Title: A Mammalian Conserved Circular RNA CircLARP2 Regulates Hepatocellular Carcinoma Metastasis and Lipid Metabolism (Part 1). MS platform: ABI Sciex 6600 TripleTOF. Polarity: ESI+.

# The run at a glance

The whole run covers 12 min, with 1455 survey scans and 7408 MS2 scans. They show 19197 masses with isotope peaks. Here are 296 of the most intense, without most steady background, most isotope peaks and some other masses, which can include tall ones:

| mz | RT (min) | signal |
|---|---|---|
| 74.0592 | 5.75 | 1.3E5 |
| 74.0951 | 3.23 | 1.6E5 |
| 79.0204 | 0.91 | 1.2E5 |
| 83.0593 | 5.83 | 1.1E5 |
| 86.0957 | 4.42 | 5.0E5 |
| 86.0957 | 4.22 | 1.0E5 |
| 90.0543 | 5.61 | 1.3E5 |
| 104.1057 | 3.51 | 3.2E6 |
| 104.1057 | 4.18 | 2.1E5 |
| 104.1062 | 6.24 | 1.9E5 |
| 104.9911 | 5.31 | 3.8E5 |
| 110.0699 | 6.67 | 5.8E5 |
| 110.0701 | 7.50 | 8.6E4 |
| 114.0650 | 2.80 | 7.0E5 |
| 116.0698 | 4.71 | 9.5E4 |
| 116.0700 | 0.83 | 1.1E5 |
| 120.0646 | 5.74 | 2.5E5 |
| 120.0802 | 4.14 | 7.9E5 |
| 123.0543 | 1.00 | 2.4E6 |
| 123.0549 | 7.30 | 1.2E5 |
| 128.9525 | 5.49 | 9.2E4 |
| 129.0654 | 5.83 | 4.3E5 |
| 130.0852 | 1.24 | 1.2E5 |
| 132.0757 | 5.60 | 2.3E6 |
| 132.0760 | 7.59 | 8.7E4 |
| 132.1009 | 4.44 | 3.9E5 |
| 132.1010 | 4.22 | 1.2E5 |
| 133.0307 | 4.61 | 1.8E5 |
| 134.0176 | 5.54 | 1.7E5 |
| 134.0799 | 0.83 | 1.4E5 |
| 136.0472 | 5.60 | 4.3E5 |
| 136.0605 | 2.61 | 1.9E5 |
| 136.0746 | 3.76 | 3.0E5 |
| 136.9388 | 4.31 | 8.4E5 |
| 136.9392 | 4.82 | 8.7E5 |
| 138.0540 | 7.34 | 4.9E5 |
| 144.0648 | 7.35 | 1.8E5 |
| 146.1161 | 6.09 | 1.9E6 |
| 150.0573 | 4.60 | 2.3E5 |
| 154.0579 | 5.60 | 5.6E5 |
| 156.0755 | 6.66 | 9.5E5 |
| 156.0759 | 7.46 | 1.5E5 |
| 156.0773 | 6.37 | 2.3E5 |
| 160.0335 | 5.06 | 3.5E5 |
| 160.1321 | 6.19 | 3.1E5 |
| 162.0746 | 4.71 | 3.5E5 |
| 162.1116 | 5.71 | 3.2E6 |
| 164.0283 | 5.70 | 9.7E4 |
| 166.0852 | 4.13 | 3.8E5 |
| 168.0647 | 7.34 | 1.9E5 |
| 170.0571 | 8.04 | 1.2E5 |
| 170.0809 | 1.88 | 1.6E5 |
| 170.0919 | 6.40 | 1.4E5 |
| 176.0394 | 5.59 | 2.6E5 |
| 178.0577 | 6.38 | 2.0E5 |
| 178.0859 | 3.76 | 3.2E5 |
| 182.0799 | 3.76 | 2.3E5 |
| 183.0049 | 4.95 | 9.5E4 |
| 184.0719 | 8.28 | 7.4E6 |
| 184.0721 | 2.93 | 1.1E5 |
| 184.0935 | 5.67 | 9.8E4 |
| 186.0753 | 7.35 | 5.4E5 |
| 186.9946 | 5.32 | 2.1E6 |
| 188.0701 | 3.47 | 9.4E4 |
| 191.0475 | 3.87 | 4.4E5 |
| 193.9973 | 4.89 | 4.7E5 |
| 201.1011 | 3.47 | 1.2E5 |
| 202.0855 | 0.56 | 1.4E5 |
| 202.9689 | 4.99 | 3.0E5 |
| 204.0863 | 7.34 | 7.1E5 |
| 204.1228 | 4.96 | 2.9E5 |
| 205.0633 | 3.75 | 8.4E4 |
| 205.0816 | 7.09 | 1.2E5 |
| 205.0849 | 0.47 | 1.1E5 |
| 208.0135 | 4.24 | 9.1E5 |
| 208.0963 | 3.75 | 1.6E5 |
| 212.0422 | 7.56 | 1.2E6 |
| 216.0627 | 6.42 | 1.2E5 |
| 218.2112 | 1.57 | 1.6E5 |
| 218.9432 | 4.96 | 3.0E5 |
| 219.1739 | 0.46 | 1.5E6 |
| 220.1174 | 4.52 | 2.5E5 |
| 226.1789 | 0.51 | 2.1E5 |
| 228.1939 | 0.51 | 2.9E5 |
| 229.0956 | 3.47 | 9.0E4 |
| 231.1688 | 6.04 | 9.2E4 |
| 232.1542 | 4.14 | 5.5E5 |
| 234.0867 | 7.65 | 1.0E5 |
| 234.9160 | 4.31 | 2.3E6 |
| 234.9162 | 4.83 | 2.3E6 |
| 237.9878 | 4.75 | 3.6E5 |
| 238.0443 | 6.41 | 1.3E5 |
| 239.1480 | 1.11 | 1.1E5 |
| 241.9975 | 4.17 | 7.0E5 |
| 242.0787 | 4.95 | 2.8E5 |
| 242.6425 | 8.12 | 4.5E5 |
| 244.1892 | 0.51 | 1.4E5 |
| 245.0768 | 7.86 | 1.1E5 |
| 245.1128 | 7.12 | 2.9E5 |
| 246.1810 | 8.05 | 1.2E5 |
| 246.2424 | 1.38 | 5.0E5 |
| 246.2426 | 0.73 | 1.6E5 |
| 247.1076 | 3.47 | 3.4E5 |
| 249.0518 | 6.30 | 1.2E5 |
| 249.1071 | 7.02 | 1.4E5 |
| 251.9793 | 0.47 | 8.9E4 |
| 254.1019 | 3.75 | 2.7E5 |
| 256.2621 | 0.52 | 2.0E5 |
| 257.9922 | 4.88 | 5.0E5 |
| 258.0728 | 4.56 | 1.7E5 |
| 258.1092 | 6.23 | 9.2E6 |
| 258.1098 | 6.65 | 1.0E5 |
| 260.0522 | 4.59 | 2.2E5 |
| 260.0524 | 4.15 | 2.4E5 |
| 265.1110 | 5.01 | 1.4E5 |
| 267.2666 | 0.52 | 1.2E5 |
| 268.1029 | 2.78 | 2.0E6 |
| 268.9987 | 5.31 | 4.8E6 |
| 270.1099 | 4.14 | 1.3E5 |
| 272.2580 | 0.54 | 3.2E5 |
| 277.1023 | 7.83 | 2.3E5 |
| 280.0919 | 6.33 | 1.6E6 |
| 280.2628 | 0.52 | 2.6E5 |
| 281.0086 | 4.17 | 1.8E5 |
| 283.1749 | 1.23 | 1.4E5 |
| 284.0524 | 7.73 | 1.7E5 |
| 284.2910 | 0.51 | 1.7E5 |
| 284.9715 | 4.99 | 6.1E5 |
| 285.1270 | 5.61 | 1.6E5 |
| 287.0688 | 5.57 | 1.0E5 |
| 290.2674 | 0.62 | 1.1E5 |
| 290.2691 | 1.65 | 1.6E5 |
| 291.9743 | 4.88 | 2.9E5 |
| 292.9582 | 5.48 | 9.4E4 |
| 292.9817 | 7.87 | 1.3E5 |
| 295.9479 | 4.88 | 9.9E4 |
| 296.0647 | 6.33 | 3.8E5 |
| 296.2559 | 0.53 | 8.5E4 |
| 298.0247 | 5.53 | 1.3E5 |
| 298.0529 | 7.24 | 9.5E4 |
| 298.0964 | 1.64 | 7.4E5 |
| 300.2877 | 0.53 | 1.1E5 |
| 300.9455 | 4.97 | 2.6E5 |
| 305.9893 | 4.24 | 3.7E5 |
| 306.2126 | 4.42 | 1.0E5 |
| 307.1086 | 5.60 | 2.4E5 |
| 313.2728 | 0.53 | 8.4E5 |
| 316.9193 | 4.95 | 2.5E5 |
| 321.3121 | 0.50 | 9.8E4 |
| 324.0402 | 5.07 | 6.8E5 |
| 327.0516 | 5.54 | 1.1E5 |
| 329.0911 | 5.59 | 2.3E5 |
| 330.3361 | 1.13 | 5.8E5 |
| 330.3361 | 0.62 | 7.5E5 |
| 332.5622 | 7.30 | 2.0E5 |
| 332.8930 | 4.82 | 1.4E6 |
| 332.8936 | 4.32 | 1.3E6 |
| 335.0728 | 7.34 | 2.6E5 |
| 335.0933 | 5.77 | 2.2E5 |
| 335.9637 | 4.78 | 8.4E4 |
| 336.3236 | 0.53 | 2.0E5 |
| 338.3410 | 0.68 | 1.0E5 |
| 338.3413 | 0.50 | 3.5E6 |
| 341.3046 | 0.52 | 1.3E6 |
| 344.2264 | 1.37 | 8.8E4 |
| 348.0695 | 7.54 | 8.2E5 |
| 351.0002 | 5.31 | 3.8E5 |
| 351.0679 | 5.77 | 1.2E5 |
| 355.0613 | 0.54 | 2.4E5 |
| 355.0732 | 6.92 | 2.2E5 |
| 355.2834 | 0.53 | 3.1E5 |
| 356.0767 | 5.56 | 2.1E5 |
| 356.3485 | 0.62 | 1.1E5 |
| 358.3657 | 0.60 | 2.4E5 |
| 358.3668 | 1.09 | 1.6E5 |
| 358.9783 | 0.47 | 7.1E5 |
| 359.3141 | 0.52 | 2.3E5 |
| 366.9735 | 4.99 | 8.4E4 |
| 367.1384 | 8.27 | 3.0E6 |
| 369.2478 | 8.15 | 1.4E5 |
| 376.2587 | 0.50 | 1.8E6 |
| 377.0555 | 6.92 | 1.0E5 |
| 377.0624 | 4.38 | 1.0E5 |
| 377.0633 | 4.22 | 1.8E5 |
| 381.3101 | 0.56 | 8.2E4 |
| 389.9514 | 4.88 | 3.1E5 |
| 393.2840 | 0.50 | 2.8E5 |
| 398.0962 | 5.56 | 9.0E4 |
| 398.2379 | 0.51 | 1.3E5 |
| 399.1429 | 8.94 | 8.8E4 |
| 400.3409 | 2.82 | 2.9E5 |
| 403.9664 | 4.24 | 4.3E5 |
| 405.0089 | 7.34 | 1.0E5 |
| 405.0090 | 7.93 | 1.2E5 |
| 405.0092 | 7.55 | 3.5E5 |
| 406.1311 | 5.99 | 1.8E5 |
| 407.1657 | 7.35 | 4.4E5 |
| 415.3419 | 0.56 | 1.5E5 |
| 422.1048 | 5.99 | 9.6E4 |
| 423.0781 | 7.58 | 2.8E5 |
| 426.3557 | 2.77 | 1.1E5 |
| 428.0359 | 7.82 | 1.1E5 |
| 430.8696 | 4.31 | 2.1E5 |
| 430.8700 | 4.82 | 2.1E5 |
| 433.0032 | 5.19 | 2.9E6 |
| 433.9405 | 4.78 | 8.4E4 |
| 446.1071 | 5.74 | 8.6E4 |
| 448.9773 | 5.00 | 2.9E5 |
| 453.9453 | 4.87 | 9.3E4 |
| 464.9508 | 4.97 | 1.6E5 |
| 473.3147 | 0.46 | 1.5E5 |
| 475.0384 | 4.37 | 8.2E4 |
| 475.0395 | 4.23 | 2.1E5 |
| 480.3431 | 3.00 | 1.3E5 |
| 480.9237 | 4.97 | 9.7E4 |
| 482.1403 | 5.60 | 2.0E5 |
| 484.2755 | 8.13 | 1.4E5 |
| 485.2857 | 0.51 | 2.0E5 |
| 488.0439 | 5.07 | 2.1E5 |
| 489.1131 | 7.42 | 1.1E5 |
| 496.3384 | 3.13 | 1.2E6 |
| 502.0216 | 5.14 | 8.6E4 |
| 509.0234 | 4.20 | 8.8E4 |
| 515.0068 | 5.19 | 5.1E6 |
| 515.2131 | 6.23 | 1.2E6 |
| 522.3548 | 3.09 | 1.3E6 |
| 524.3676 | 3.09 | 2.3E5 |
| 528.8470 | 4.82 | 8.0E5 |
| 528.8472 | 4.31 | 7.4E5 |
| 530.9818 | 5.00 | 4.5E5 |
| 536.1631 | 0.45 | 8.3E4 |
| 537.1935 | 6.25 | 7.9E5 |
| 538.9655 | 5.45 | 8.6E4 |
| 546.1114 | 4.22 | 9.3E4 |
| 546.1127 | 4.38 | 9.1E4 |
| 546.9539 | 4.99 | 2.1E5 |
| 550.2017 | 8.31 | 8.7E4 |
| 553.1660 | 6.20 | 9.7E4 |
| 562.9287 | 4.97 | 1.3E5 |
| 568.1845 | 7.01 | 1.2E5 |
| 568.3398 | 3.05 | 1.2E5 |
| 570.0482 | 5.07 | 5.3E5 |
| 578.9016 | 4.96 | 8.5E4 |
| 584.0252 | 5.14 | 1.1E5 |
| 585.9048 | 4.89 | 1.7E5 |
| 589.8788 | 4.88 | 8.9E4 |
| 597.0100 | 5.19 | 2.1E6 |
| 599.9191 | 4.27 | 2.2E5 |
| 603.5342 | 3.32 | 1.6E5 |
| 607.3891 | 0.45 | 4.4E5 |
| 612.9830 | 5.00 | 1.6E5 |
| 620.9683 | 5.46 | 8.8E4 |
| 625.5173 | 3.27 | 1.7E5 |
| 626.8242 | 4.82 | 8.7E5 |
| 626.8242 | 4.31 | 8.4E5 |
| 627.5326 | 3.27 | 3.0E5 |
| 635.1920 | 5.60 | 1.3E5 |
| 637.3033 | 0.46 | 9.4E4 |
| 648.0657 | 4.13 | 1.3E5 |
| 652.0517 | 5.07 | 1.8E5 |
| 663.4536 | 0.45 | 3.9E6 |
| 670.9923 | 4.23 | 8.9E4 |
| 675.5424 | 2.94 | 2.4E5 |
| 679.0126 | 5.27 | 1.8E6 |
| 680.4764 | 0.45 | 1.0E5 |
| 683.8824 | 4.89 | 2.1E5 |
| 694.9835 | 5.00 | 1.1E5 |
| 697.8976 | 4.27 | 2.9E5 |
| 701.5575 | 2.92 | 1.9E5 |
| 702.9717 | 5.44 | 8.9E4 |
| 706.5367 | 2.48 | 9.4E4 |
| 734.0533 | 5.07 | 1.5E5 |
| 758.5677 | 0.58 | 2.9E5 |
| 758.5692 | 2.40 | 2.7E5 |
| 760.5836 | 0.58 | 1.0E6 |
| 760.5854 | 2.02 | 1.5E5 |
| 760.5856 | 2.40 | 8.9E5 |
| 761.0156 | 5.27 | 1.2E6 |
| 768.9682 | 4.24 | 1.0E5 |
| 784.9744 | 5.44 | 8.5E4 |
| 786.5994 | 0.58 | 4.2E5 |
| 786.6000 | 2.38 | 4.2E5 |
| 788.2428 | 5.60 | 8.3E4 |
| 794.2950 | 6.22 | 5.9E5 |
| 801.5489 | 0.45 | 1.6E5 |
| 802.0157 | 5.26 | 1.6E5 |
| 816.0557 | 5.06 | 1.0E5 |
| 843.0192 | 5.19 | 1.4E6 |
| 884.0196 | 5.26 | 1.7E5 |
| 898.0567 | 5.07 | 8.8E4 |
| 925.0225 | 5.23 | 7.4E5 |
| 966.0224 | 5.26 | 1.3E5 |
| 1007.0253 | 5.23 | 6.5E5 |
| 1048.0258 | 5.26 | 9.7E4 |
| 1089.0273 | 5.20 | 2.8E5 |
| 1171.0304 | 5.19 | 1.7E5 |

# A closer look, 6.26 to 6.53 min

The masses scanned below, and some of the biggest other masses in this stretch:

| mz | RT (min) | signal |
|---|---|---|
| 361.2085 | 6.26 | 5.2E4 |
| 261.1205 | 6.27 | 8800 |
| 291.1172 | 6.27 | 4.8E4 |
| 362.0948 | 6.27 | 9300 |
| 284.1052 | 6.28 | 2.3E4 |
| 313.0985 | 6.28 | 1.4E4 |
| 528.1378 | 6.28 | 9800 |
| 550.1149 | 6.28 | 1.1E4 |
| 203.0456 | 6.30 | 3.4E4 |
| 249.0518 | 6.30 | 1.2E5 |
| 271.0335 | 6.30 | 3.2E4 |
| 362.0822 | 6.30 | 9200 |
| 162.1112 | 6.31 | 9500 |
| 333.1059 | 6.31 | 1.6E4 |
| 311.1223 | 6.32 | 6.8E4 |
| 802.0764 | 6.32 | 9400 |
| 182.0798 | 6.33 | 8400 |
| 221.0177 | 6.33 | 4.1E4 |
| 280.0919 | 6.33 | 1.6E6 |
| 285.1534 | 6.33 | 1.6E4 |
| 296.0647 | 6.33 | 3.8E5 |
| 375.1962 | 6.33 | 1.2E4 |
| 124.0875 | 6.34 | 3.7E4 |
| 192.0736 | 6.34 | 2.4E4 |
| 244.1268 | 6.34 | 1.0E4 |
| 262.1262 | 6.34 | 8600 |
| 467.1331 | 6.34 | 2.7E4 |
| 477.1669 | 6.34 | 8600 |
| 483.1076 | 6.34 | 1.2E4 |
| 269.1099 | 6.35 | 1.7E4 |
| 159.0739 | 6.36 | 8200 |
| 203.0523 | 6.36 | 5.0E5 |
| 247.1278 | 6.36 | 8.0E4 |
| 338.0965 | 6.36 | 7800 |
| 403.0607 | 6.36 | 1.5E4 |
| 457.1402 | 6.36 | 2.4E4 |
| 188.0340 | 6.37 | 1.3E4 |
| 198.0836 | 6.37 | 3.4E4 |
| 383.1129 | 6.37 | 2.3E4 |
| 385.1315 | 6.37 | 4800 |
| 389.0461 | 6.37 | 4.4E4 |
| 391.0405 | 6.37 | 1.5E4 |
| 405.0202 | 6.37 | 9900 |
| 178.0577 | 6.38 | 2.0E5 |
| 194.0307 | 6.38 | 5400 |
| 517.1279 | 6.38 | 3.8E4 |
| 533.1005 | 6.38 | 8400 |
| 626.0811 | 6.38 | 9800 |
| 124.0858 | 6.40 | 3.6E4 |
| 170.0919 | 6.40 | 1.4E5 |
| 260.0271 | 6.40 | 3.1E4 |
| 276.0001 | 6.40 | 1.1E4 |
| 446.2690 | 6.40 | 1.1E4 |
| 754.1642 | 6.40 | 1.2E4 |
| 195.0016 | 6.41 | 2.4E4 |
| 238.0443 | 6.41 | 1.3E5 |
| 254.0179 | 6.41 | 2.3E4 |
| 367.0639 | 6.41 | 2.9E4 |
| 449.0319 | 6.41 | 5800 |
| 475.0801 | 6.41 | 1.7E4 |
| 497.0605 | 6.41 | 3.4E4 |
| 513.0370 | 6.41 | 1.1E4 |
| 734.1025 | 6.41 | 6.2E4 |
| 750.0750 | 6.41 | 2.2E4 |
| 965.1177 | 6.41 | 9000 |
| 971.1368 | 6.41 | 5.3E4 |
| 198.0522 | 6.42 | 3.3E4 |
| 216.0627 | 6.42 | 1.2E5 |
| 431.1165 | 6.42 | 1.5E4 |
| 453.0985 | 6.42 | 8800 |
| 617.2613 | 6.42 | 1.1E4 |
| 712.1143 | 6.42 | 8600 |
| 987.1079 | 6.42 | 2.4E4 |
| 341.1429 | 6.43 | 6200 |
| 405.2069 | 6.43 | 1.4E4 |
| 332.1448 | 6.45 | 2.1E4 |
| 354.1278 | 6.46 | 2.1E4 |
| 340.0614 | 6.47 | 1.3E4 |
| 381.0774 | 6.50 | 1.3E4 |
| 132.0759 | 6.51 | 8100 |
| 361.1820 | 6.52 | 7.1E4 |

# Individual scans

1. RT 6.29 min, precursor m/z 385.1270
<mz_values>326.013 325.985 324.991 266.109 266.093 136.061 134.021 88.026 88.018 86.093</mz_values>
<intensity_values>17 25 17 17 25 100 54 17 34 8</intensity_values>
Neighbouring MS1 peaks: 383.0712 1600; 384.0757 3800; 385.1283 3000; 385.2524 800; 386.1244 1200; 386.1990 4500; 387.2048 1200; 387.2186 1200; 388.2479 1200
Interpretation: [M+H]+ of C14H20N6O5S, probably S-adenosylhomocysteine, Nc1ncnc2c1ncn2C1OC(CSCCC(N)C(=O)O)C(O)C1O. Likely class: 5'-deoxyribonucleosides.
Candidates for C14H20N6O5S [M+H]+, with the chance of each: S-adenosylhomocysteine, Nc1ncnc2c1ncn2C1OC(CSCCC(N)C(=O)O)C(O)C1O (0.89); not listed (0.11)

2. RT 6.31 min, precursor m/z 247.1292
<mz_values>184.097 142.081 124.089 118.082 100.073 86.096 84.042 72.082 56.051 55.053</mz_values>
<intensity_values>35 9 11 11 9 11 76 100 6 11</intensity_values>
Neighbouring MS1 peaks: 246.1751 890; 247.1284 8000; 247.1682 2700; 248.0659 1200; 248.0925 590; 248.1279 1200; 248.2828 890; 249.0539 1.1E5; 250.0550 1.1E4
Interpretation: Likely formula C10H18N2O5 ([M+H]+, ion C10H19N2O5+). This scan alone may not settle the call.
Candidates for C10H18N2O5 [M+H]+, with the chance of each: gamma-glutamylvaline, CC(C)C(NC(=O)CCC(N)C(=O)O)C(=O)O (0.18); 2-amino-5-[[(1S)-1-carboxybutyl]amino]-5-oxopentanoic acid, CCCC(NC(=O)CCC(N)C(=O)O)C(=O)O (0.04); Val-Glu, CC(C)C(N)C(=O)NC(CCC(=O)O)C(=O)O (0.04); not listed (0.74)
Annotated peaks: 184.097 C9H14NO3+ loss of CH5NO2; 86.096 C5H12N+ loss of C5H7NO5; 72.082 C4H10N+ loss of C6H9NO5; 56.051 C3H6N+ loss of C7H13NO5; 55.053 C4H7+ loss of C6H12N2O5

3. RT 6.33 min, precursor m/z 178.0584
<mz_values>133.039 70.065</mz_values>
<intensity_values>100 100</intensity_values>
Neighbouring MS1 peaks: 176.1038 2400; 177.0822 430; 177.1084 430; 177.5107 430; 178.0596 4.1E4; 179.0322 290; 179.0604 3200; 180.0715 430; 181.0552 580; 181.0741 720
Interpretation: [M+Na]+ of C6H9N3O2, probably histidine, NC(Cc1c[nH]cn1)C(=O)O. Likely class: Carboxylic acids and derivatives. This ion alone may not settle the call.
Annotated peaks: 70.065 C4H8N+ loss of C2HN2NaO2

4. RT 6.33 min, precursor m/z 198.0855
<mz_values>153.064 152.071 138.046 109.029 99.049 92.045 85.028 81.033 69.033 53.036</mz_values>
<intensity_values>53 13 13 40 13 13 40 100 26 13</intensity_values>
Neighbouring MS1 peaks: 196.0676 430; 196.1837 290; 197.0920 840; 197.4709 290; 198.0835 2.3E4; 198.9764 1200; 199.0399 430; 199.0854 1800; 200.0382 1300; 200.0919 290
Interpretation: Tentatively Citrulline, NC(=O)NCCCC(N)C(=O)O (C6H13N3O3, [M+Na]+). This ion alone may not settle the call.
Annotated peaks: 153.064 C5H10N2NaO2+ loss of CH3NO; 85.028 C4H5O2+ loss of C2H8N3NaO; 81.033 C5H5O+; 69.033 C4H5O+ loss of C2H8N3NaO2

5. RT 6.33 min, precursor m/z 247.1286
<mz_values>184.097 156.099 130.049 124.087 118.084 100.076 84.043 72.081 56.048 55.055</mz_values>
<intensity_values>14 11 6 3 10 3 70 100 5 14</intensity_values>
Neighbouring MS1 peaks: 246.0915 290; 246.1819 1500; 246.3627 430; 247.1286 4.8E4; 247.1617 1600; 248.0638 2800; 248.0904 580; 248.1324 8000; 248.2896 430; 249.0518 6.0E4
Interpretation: Tentatively gamma-glutamylvaline, CC(C)C(NC(=O)CCC(N)C(=O)O)C(=O)O (C10H18N2O5, [M+H]+).
Candidates for C10H18N2O5 [M+H]+, with the chance of each: gamma-glutamylvaline, CC(C)C(NC(=O)CCC(N)C(=O)O)C(=O)O (0.70); 2-amino-5-[[(1S)-1-carboxybutyl]amino]-5-oxopentanoic acid, CCCC(NC(=O)CCC(N)C(=O)O)C(=O)O (0.04); not listed (0.26)
Annotated peaks: 184.097 C9H14NO3+ loss of CH5NO2; 130.049 C5H8NO3+ loss of C5H11NO2; 84.043 C4H6NO+ loss of C6H13NO4; 72.081 C4H10N+ loss of C6H9NO5; 55.055 C4H7+ loss of C6H12N2O5

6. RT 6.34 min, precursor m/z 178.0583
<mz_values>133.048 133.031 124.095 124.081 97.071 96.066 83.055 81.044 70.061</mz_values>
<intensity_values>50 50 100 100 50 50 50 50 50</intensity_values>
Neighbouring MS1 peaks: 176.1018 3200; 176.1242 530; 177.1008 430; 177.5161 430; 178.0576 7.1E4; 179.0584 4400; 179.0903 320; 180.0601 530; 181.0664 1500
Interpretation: Ion formula probably C6H9N3NaO2+. This ion alone may not settle the call. Much of the strong signal is not assigned to this ion.

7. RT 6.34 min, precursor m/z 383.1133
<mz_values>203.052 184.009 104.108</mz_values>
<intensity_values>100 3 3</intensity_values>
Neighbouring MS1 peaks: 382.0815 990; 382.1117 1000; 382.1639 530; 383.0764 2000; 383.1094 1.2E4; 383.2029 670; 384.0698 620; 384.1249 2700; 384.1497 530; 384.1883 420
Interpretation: Ion formula probably C12H24NaO12+. This ion alone may not settle the call.
Annotated peaks: 203.052 C6H12NaO6+ loss of C6H12O6

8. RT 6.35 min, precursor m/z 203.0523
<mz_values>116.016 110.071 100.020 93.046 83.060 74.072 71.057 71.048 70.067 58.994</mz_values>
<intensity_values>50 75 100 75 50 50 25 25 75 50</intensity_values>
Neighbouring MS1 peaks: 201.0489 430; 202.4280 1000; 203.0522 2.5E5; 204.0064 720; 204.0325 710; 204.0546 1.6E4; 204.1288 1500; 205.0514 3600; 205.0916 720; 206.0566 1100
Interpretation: Fragments with one fitting formula: 83.060 C4H7N2+.

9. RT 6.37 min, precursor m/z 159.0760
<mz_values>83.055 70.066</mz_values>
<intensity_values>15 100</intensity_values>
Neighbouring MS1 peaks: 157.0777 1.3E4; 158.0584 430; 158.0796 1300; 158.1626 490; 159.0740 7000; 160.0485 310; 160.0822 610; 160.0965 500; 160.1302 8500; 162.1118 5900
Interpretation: Composition C6H11N2O3+; not identified further. This ion alone may not settle the call.
Annotated peaks: 70.066 C4H8N+ loss of C2H3NO3

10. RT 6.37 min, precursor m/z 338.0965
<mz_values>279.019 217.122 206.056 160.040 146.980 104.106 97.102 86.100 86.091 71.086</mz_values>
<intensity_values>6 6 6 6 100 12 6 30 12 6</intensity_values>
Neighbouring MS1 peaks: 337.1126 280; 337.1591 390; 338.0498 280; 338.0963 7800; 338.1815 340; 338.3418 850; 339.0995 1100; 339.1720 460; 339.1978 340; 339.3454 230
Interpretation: Formula candidates: C14H16N3O7+ 0.27. Fragments with one fitting formula: 104.106 C5H14NO+, 97.102 C7H13+, 71.086 C5H11+.

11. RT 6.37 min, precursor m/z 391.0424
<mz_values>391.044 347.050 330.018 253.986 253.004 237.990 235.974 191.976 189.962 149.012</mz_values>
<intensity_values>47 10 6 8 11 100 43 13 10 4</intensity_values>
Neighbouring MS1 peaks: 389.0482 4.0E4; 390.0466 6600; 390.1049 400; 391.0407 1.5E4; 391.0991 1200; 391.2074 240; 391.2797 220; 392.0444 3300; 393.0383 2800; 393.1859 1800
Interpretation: Reads as inorganic or metal-containing ion. This scan alone may not settle the call.

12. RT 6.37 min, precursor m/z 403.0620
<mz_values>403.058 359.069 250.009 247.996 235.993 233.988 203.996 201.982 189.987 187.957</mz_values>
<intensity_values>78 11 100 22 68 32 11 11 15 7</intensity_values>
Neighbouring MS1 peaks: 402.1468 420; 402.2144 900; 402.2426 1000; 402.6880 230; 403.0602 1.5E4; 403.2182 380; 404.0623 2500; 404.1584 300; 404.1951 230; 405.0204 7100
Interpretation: Formula candidates: C11H17N4NaO9P+ 0.16.

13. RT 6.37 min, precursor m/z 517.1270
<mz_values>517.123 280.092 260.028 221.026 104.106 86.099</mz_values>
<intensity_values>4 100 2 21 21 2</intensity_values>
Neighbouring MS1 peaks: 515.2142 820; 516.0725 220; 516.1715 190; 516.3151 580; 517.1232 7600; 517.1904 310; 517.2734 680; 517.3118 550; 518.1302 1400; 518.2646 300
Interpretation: Formula candidates: C24H25N2O9S+ 0.08. Fragments with one fitting formula: 104.106 C5H14NO+.

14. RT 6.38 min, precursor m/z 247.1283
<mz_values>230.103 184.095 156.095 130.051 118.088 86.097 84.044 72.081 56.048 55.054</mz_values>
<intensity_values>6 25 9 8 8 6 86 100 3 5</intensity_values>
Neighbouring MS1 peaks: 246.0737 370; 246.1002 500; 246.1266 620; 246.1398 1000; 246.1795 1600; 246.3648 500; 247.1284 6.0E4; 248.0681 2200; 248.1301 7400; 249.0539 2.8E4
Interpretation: Tentatively gamma-glutamylvaline, CC(C)C(NC(=O)CCC(N)C(=O)O)C(=O)O (C10H18N2O5, [M+H]+).
Candidates for C10H18N2O5 [M+H]+, with the chance of each: gamma-glutamylvaline, CC(C)C(NC(=O)CCC(N)C(=O)O)C(=O)O (0.70); 2-amino-5-[[(1S)-1-carboxybutyl]amino]-5-oxopentanoic acid, CCCC(NC(=O)CCC(N)C(=O)O)C(=O)O (0.04); not listed (0.26)
Annotated peaks: 230.103 C10H16NO5+ loss of NH3; 184.095 C9H14NO3+ loss of CH5NO2; 130.051 C5H8NO3+ loss of C5H11NO2; 86.097 C5H12N+ loss of C5H7NO5; 84.044 C4H6NO+ loss of C6H13NO4; 72.081 C4H10N+ loss of C6H9NO5; 55.054 C4H7+ loss of C6H12N2O5

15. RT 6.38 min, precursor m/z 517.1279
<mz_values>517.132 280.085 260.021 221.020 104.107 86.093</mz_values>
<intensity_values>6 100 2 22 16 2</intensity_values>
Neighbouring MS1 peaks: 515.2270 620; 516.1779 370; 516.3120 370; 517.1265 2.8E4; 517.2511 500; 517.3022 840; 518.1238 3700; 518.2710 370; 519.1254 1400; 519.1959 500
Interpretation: Formula candidates: C20H25N2O14+ 0.08. Fragments with one fitting formula: 104.107 C5H14NO+.

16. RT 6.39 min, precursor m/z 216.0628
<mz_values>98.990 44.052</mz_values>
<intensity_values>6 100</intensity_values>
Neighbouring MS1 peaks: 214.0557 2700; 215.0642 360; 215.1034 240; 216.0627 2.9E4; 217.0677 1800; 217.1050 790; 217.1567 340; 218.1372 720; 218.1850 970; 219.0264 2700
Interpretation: Composition C5H15NO6P+; not identified further. This ion alone may not settle the call. Much of the strong signal is not assigned to this ion.

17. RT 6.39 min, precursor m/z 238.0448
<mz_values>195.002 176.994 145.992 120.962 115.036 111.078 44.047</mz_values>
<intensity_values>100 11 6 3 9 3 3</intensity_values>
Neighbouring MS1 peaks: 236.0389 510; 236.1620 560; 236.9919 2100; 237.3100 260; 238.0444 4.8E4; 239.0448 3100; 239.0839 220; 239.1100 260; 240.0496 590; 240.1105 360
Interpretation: Comes out with scan 16, and the two masses fit one molecule, C5H14NO6P, as [M+H]+ there and [M+Na]+ here. Tentatively glycerol-3-phosphoethanolamine, NCCOP(=O)(O)OCC(O)CO (C5H14NO6P, [M+Na]+). Likely class: Glycerophospholipids.
Candidates for C5H14NO6P [M+Na]+, with the chance of each: glycerol-3-phosphoethanolamine, NCCOP(=O)(O)OCC(O)CO (0.61); not listed (0.39)
Annotated peaks: 195.002 C3H9NaO6P+ loss of C2H5N; 115.036 C3H8NaO3+ loss of C2H6NO3P

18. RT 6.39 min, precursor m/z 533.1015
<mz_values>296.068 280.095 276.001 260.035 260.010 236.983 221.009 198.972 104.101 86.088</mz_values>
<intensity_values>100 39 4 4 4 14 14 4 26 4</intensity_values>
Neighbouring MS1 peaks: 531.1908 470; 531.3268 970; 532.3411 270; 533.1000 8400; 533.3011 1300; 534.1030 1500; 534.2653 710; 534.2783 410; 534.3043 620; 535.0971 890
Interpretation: Formula candidates: C15H27N4O13P2+ 0.13.

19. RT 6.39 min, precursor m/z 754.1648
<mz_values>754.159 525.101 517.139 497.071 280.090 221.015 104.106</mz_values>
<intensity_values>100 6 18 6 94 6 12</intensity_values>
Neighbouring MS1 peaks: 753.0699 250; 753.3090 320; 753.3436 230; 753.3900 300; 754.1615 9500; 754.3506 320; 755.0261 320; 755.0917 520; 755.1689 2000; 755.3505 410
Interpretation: Formula candidates: C35H32NO18+ 0.16. Fragments with one fitting formula: 104.106 C5H14NO+.

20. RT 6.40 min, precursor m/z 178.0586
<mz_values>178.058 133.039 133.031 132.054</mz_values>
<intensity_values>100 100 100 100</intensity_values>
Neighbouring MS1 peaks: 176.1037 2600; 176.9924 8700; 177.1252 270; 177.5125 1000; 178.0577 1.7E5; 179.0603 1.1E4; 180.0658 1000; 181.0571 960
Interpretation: Tentatively histidine, NC(Cc1c[nH]cn1)C(=O)O or a related isomer (C6H9N3O2, [M+Na]+).

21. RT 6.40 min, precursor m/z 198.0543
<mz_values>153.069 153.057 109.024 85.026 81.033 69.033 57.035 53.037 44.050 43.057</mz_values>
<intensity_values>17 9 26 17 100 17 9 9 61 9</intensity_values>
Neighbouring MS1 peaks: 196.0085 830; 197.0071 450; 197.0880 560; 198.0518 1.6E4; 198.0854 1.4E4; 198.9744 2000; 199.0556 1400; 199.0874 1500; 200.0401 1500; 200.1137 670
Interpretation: Precursor ion composition C12H8NO2+; no structure assigned.

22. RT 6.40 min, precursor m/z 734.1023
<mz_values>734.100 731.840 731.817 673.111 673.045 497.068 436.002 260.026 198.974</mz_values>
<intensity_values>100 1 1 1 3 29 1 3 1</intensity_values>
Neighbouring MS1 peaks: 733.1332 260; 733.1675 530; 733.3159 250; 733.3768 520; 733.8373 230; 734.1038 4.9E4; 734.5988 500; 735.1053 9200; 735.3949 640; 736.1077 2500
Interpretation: Formula candidates: C27H28NO23+ 0.25; C38H25NO13P+ 0.18.

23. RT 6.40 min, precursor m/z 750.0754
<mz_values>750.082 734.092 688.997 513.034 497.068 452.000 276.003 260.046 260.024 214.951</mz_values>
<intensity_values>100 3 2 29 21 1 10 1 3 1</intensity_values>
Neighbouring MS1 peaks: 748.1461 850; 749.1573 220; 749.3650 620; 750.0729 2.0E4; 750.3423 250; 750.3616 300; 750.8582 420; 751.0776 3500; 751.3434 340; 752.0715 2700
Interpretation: Formula candidates: C27H30NO20P2+ 0.26.

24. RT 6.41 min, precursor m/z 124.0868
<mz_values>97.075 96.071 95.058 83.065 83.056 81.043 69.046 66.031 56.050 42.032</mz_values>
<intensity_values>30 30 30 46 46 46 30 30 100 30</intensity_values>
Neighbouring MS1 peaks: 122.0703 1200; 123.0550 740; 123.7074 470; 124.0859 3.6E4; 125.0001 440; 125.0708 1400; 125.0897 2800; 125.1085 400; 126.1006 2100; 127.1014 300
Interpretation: Composition C6H10N3+; not identified further. This scan alone may not settle the call. Much of the strong signal is not assigned to this ion.

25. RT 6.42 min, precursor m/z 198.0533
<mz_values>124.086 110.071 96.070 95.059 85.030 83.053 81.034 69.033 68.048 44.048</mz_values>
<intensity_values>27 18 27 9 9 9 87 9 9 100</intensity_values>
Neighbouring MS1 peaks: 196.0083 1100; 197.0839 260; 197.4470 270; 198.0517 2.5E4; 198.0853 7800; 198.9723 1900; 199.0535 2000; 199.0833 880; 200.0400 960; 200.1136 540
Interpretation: Tentatively glycerol-3-phosphoethanolamine, NCCOP(=O)(O)OCC(O)CO (C5H14NO6P, [M+H-H2O]+). This ion alone may not settle the call.
Annotated peaks: 81.034 C5H5O+; 69.033 C4H5O+; 44.048 C2H6N+ loss of C3H7O5P

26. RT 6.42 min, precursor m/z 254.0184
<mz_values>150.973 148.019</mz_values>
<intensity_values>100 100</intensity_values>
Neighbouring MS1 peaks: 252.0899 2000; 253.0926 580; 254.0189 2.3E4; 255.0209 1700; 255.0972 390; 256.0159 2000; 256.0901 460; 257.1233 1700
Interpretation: Comes out with scan 17, and together they fit one molecule, C5H14NO6P, as [M+Na]+ there and [M+K]+ here. The ion is then C5H14KNO6P+.

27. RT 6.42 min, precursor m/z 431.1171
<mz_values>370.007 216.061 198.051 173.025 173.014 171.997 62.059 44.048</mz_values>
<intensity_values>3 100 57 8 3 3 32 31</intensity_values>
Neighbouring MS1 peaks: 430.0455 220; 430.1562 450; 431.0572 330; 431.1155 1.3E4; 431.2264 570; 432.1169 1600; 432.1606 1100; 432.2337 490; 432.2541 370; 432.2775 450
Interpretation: Appears at about the same time as scan 17, and together they fit one molecule, C5H14NO6P, as [M+Na]+ there and [2M+H]+ here. That would make the ion C10H29N2O12P2+.
Annotated peaks: 216.061 C5H15NO6P+; 198.051 C5H13NO5P+; 62.059 C2H8NO+; 44.048 C2H6N+

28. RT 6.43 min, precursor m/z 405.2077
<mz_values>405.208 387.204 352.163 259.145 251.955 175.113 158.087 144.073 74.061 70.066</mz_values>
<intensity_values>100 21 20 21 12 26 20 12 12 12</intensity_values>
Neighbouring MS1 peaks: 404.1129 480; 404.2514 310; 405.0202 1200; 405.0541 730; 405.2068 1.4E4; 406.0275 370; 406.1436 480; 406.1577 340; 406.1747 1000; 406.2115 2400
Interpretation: Fragments with one fitting formula: 70.066 C4H8N+.

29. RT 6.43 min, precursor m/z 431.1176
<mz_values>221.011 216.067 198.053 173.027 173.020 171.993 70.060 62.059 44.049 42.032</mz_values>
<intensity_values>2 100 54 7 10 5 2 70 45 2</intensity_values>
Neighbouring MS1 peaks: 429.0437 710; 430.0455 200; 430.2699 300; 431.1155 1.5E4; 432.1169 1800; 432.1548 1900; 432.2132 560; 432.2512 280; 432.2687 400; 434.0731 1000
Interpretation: Elutes with scan 17, and the two masses fit one molecule, C5H14NO6P, as [M+Na]+ there and [2M+H]+ here. The ion is then C10H29N2O12P2+.
Annotated peaks: 198.053 C5H13NO5P+; 62.059 C2H8NO+; 44.049 C2H6N+

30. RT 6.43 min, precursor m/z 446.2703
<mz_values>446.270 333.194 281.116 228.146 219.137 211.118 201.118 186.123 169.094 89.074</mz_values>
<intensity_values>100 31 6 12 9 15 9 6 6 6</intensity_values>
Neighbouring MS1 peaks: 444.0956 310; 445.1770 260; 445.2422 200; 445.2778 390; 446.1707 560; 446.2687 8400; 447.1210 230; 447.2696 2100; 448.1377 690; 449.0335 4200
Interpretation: Unassigned.

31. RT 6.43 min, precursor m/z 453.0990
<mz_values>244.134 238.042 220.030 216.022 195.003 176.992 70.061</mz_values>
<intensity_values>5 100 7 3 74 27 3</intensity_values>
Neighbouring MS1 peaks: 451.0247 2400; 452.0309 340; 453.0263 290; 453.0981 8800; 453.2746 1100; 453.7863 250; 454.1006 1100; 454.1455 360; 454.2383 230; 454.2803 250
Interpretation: Appears at about the same time as scan 17, and together they fit one molecule, C5H14NO6P, as [M+Na]+ there and [2M+Na]+ here. The ion is then C10H28N2NaO12P2+.

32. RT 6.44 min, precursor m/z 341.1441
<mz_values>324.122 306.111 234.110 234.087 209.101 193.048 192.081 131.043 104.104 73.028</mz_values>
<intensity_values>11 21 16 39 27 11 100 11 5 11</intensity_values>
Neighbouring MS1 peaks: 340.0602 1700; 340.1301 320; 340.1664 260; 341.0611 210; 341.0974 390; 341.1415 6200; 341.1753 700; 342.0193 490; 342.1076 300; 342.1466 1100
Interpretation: Losses from the precursor: C5H8O4 to 209.101. Fragments with one fitting formula: 73.028 C3H5O2+.

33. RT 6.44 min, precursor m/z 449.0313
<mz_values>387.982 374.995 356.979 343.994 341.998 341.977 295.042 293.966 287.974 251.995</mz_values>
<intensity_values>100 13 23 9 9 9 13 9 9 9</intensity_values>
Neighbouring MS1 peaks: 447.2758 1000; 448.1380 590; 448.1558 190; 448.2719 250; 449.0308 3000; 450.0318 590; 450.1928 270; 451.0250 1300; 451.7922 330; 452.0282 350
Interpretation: Reads as inorganic or metal-containing ion.

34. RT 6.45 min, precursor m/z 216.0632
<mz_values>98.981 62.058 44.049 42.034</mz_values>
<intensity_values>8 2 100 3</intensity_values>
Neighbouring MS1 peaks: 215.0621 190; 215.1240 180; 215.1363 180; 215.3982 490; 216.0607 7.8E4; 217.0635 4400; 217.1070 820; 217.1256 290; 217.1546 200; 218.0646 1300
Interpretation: Appears at about the same time as scan 17, and the two masses fit one molecule, C5H14NO6P, as [M+Na]+ there and [M+H]+ here. [M+H]+ of C5H14NO6P, probably glycerol-3-phosphoethanolamine, NCCOP(=O)(O)OCC(O)CO.
Candidates for C5H14NO6P [M+H]+, with the chance of each: glycerol-3-phosphoethanolamine, NCCOP(=O)(O)OCC(O)CO (0.77); not listed (0.23)
Annotated peaks: 44.049 C2H6N+ loss of C3H9O6P

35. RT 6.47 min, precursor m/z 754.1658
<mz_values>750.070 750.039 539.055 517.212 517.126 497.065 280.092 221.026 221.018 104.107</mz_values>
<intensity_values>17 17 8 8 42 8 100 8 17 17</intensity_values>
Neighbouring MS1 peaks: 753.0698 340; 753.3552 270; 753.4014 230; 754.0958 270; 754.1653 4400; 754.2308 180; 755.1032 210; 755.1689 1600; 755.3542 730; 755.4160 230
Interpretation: Formula candidates: C39H33NO13P+ 0.25; C28H36NO23+ 0.19. Fragments with one fitting formula: 104.107 C5H14NO+.

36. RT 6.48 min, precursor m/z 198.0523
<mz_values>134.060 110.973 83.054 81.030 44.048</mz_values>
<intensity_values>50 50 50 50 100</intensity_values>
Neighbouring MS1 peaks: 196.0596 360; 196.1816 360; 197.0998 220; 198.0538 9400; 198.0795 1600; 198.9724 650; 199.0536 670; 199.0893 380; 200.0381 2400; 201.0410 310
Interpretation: Composition C5H13NO5P+; not identified further. This ion alone may not settle the call. Much of the strong signal is not assigned to this ion.

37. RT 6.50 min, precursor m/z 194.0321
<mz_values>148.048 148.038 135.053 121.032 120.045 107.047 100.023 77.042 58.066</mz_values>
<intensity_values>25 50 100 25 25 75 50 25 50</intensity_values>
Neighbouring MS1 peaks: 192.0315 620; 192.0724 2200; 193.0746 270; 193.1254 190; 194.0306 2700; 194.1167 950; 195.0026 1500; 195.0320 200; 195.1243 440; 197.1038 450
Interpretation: Elutes with scan 3, and the two masses fit one molecule, C6H9N3O2, as [M+Na]+ there and [M+K]+ here. The ion is then C6H9KN3O2+.

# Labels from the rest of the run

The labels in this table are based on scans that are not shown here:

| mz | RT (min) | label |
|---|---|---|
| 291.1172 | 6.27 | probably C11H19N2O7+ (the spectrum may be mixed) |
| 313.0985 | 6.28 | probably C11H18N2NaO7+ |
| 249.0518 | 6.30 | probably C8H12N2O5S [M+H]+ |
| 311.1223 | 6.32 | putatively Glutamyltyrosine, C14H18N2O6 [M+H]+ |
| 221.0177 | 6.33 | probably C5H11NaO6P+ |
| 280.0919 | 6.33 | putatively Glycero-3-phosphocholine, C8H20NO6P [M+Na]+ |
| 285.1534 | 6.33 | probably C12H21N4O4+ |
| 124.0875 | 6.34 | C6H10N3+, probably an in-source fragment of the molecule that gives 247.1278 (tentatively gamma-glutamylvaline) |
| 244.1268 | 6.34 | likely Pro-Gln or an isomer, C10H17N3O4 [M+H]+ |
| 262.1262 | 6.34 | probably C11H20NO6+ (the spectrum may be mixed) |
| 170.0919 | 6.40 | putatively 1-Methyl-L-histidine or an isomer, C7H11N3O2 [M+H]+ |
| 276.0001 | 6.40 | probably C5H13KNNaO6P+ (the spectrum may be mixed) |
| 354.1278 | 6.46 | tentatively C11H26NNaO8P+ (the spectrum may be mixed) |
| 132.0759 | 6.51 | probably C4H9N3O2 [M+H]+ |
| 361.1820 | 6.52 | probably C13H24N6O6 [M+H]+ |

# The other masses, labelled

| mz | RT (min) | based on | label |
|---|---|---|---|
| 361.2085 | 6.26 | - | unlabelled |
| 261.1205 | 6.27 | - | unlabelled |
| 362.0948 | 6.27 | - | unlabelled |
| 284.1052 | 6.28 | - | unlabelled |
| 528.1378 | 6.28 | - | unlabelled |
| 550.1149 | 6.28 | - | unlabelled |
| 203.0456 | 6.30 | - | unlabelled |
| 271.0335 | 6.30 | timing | probably [M+Na]+ of the molecule that gives 249.0518 (C8H12N2O5S) |
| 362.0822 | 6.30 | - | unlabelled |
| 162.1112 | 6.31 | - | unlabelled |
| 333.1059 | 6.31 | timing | probably [M+Na]+ of the molecule that gives 311.1223 (putatively Glutamyltyrosine) |
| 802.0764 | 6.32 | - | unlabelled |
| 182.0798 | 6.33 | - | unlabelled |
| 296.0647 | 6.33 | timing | probably [M+K]+ of the molecule that gives 280.0919 (putatively Glycero-3-phosphocholine) |
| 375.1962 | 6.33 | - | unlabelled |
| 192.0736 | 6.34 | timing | probably [M+Na]+ of the molecule that gives 170.0919 (putatively 1-Methyl-L-histidine or an isomer) |
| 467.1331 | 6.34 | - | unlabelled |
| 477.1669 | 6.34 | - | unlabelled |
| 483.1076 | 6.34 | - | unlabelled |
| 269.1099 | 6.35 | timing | probably [M+Na]+ of the molecule that gives 247.1278 (tentatively gamma-glutamylvaline) |
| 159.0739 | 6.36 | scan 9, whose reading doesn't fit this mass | unlabelled |
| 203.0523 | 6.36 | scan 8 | unlabelled |
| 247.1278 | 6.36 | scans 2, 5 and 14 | tentatively gamma-glutamylvaline, C10H18N2O5 [M+H]+ |
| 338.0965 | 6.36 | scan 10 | unlabelled |
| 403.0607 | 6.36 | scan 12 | unlabelled |
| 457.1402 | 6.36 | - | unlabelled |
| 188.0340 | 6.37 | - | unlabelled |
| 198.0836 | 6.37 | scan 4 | tentatively Citrulline, C6H13N3O3 [M+Na]+ |
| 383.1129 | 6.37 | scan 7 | tentatively C12H24NaO12+ |
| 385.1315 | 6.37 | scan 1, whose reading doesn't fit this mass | unlabelled |
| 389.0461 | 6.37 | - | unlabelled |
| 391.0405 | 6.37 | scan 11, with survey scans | probably an isotope peak of 389.0461 |
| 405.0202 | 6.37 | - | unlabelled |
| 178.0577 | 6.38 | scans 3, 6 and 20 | likely histidine, C6H9N3O2 [M+Na]+ |
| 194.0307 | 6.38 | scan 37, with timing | probably [M+K]+ of the molecule that gives 178.0577 (likely histidine) |
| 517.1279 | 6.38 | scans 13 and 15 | unlabelled |
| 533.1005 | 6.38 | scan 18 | unlabelled |
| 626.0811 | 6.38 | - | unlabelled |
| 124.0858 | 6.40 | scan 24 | probably C6H10N3+ (the spectrum may be mixed) |
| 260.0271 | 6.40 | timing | probably [M+2Na-H]+ of the molecule that gives 216.0627 (likely glycerol-3-phosphoethanolamine) |
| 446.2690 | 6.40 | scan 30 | unlabelled |
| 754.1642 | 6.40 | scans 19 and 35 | unlabelled |
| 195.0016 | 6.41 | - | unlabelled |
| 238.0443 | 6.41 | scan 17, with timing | probably [M+Na]+ of the molecule that gives 216.0627 (likely glycerol-3-phosphoethanolamine) |
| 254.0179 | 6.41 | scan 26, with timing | probably [M+K]+ of the molecule that gives 216.0627 (likely glycerol-3-phosphoethanolamine) |
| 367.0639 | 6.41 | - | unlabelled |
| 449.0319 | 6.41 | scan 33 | probably an inorganic or metal-containing ion |
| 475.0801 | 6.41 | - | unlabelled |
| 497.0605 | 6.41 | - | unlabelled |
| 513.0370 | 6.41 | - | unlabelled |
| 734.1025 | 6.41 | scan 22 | unlabelled |
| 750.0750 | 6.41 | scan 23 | unlabelled |
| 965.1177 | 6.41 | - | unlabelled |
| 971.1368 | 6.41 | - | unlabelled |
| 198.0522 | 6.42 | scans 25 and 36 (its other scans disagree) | tentatively glycerol-3-phosphoethanolamine, C5H14NO6P [M+H-H2O]+ |
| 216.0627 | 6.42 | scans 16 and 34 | likely glycerol-3-phosphoethanolamine, C5H14NO6P [M+H]+ |
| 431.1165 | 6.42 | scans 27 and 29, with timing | probably [2M+H]+ of the molecule that gives 216.0627 (likely glycerol-3-phosphoethanolamine) |
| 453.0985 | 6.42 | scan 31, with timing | probably [2M+Na]+ of the molecule that gives 216.0627 (likely glycerol-3-phosphoethanolamine) |
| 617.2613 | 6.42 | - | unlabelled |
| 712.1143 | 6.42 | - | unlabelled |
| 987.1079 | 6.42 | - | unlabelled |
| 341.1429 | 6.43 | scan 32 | unlabelled |
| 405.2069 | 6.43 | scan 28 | unlabelled |
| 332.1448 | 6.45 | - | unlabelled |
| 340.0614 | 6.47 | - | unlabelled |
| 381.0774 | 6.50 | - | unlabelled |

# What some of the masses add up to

- At 6.30 min, 2 masses probably come from one molecule, C8H12N2O5S: 249.0518 [M+H]+ and 271.0335 [M+Na]+.
- At 6.32 min, 2 masses probably come from one molecule, putatively Glutamyltyrosine (C14H18N2O6): 311.1223 [M+H]+ and 333.1059 [M+Na]+.
- At 6.33 min, 2 masses probably come from one molecule, putatively Glycero-3-phosphocholine (C8H20NO6P): 280.0919 [M+Na]+ and 296.0647 [M+K]+.
- At 6.36 min, 3 masses probably come from one molecule, tentatively gamma-glutamylvaline (C10H18N2O5): 247.1278 [M+H]+, 269.1099 [M+Na]+ and 124.0875 fragment.
- At 6.38 min, 2 masses probably come from one molecule, likely histidine (C6H9N3O2): 178.0577 [M+Na]+ and 194.0307 [M+K]+.
- At 6.40 min, 2 masses probably come from one molecule, putatively 1-Methyl-L-histidine or an isomer (C7H11N3O2): 170.0919 [M+H]+ and 192.0736 [M+Na]+.
- At 6.42 min, 6 masses probably come from one molecule, likely glycerol-3-phosphoethanolamine (C5H14NO6P): 216.0627 [M+H]+, 238.0443 [M+Na]+, 254.0179 [M+K]+, 260.0271 [M+2Na-H]+, 431.1165 [2M+H]+ and 453.0985 [2M+Na]+.